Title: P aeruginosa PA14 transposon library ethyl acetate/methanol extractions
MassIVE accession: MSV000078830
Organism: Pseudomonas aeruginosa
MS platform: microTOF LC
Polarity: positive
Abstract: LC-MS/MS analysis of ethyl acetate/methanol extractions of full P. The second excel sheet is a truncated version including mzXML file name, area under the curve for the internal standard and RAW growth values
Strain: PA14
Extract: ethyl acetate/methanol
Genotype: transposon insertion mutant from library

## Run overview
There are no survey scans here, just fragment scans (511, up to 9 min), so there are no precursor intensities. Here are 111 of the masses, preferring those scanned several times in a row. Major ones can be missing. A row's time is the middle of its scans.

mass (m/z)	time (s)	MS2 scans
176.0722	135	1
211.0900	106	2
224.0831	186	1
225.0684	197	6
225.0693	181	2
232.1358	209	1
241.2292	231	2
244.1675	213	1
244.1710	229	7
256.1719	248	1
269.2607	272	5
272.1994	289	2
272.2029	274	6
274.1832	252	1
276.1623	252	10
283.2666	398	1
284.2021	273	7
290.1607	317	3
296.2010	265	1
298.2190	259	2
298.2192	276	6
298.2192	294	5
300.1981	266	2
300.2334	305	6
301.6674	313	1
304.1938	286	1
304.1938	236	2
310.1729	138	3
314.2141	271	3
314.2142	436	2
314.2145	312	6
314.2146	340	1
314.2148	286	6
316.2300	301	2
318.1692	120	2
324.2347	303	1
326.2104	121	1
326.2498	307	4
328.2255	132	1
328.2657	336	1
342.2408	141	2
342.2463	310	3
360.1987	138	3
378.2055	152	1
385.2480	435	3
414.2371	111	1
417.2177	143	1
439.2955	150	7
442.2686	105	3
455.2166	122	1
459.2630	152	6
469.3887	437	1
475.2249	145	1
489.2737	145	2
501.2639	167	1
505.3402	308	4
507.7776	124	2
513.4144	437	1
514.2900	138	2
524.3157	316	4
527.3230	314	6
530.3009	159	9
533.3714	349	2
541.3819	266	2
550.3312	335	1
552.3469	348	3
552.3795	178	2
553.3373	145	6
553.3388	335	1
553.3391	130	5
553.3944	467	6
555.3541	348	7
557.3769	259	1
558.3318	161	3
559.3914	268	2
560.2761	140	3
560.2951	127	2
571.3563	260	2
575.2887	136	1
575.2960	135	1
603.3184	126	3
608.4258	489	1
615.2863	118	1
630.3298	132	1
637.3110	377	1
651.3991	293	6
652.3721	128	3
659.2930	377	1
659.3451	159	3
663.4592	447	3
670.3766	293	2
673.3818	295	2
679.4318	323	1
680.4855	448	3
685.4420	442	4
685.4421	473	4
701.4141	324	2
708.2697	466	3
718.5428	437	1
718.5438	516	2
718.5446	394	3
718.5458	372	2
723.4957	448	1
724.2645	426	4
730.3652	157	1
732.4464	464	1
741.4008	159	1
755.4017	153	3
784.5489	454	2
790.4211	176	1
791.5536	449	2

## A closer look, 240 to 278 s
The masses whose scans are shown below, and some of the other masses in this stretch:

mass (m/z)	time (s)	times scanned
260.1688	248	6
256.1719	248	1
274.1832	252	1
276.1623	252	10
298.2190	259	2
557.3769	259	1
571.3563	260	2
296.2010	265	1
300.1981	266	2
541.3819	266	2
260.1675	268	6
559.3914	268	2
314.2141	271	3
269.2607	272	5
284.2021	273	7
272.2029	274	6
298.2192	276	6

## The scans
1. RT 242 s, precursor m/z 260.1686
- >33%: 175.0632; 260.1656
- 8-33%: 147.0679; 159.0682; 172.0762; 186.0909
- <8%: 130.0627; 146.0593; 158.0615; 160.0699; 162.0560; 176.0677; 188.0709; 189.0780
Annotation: Reads as calcium adduct ion (CaC15H26N+).

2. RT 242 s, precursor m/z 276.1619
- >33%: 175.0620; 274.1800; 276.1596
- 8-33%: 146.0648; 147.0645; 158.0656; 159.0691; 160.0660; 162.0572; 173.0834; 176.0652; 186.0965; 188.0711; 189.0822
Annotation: Ion formula probably C16H22NO3+. Some main peaks are unassigned, so the spectrum may be mixed.

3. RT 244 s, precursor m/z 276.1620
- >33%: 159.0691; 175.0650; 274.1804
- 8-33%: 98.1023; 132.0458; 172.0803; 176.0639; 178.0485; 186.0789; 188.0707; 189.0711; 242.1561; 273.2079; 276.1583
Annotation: Reads as calcium adduct ion (CaC15H26NO+).

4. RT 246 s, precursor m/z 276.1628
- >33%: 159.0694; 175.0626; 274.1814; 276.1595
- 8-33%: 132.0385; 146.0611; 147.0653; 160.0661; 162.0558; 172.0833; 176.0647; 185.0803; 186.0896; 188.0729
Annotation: Likely formula C16H21NO3 ([M+H]+, ion C16H22NO3+).

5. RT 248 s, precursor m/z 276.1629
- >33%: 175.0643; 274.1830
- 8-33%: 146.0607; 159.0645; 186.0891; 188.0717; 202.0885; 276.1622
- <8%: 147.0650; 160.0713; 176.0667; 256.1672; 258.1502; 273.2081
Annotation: Ion formula C16H22NO3+; adduct and structure open. This scan alone may not settle the call.

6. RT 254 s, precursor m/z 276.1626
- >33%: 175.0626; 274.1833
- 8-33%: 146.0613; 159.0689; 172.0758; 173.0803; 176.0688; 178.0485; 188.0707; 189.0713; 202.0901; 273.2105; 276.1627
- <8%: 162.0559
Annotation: Likely formula C16H21NO3 ([M+H]+, ion C16H22NO3+). Class: Quinolines and derivatives. This scan alone may not settle the call.
Assigned peaks: 188.0707: C11H10NO2+ (loss of C5H12O); 178.0485: C9H8NO3+ (loss of C7H14); 172.0758: C11H10NO+ (loss of C5H12O2); 162.0559: C9H8NO2+ (loss of C7H14O); 146.0613: C9H8NO+ (loss of C7H14O2)
Chance of each structure: 2-heptyl-1,3-dihydroxyquinolin-4-one, CCCCCCCc1c(O)c(=O)c2ccccc2n1O as [M+H]+ (13%); 1-hydroxy-2-(7-hydroxyheptyl)quinolin-1-ium-4-ol, OCCCCCCCc1cc(O)c2ccccc2[n+]1O as [M+H]+ (10%); 3-hydroxy-2-(7-hydroxyheptyl)-1H-quinolin-4-one, OCCCCCCCc1nc2ccccc2c(O)c1O as [M+H]+ (in silico) (9%); none of these (68%)

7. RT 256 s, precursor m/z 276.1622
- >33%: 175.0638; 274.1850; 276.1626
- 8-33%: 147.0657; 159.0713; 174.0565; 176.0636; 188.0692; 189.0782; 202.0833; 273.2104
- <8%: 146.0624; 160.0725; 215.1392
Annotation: Likely formula C16H21NO3 ([M+H]+, ion C16H22NO3+).
Assigned peaks: 276.1626: C16H22NO3+ (precursor); 188.0692: C11H10NO2+ (loss of C5H12O); 174.0565: C10H8NO2+ (loss of C6H14O)
Chance of each structure: 2-heptyl-1,3-dihydroxyquinolin-4-one, CCCCCCCc1c(O)c(=O)c2ccccc2n1O as [M+H]+ (14%); 1-hydroxy-2-(7-hydroxyheptyl)quinolin-1-ium-4-ol, OCCCCCCCc1cc(O)c2ccccc2[n+]1O as [M+H]+ (11%); 3-hydroxy-2-(7-hydroxyheptyl)-1H-quinolin-4-one, OCCCCCCCc1nc2ccccc2c(O)c1O as [M+H]+ (in silico) (11%); none of these (64%)

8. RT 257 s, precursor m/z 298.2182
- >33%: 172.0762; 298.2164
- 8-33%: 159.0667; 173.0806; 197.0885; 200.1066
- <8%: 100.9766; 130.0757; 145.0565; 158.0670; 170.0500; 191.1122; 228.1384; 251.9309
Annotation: Likely formula C20H27NO ([M+H]+, ion C20H28NO+).

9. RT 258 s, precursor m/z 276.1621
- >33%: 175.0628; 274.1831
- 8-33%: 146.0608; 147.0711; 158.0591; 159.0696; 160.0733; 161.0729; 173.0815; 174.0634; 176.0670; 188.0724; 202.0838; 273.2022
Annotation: Likely formula C16H21NO3 ([M+H]+, ion C16H22NO3+). This scan alone may not settle the call.
Assigned peaks: 202.0838: C12H12NO2+ (loss of C4H10O); 188.0724: C11H10NO2+ (loss of C5H12O); 158.0591: C10H8NO+ (loss of C6H14O2); 146.0608: C9H8NO+ (loss of C7H14O2)
Chance of each structure: 2-heptyl-1,3-dihydroxyquinolin-4-one, CCCCCCCc1c(O)c(=O)c2ccccc2n1O as [M+H]+ (13%); 1-hydroxy-2-(7-hydroxyheptyl)quinolin-1-ium-4-ol, OCCCCCCCc1cc(O)c2ccccc2[n+]1O as [M+H]+ (10%); 3-hydroxy-2-(7-hydroxyheptyl)-1H-quinolin-4-one, OCCCCCCCc1nc2ccccc2c(O)c1O as [M+H]+ (in silico) (9%); none of these (68%)

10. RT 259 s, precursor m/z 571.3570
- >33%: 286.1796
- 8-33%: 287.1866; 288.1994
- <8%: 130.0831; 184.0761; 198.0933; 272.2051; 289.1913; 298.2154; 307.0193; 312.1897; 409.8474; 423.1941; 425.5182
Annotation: Likely formula C18H23NO2 ([2M+H]+, ion C36H47N2O4+). This ion alone may not settle the call.
Assigned peaks: 298.2154: C20H28NO+; 289.1913: C17H25N2O2+; 286.1796: C18H24NO2+

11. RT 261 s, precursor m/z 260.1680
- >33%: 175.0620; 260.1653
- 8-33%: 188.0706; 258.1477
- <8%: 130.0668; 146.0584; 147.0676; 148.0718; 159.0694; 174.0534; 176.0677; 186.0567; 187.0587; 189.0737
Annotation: Likely formula C16H21NO2 ([M+H]+, ion C16H22NO2+).
Assigned peaks: 260.1653: C16H22NO2+ (precursor); 188.0706: C11H10NO2+ (loss of C5H12); 146.0584: C9H8NO+ (loss of C7H14O)
Chance of each structure for C16H21NO2 [M+H]+: 2-heptyl-3-hydroxy-4(1H)-Quinolone, CCCCCCCc1nc2ccccc2c(O)c1O (25%); none of these (75%)

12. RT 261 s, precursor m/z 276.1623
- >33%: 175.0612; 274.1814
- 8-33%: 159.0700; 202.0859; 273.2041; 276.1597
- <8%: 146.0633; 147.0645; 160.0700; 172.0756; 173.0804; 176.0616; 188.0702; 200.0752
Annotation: Likely formula C16H21NO3 ([M+H]+, ion C16H22NO3+). Some main peaks are unassigned, so the spectrum may be mixed.

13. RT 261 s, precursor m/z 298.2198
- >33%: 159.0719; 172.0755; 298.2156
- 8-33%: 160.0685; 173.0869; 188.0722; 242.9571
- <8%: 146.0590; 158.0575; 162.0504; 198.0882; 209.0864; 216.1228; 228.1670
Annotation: Ion formula C20H28NO+; adduct and structure open. This scan alone may not settle the call.

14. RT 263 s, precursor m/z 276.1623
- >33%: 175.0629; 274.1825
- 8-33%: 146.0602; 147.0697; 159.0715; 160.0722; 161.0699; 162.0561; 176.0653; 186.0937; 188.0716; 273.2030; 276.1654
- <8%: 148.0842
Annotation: Ion formula C16H22NO3+; adduct and structure open. This scan alone may not settle the call. Some main peaks are unassigned, so the spectrum may be mixed.

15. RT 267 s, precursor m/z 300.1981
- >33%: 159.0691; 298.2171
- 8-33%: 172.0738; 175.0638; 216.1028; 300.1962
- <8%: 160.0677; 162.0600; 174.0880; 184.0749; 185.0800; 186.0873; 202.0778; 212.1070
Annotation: Reads as calcium adduct ion (CaC18H30N+).

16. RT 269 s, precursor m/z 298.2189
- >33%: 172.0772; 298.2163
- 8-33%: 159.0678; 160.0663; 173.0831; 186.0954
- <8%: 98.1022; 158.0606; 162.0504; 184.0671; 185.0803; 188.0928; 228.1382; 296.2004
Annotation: Likely formula C20H27NO ([M+H]+, ion C20H28NO+).
Assigned peaks: 298.2163: C20H28NO+ (precursor); 228.1382: C15H18NO+ (loss of C5H10); 172.0772: C11H10NO+ (loss of C9H18); 158.0606: C10H8NO+ (loss of C10H20)

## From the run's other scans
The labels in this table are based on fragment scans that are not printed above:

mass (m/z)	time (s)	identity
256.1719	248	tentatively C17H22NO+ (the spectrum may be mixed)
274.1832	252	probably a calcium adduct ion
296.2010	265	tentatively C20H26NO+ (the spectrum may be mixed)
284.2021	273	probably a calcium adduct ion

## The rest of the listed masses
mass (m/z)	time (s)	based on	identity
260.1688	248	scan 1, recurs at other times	probably a calcium adduct ion (perhaps background, or a peak's tail)
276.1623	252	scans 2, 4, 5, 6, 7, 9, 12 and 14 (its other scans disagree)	probably C16H21NO3 [M+H]+
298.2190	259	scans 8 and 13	probably C20H27NO [M+H]+
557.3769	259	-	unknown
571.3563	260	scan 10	probably C18H23NO2 [2M+H]+
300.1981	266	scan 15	probably a calcium adduct ion
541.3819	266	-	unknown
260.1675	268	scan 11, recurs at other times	probably C16H21NO2 [M+H]+ (perhaps background, or a peak's tail)
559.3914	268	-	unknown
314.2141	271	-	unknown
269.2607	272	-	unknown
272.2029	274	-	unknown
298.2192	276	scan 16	probably C20H27NO [M+H]+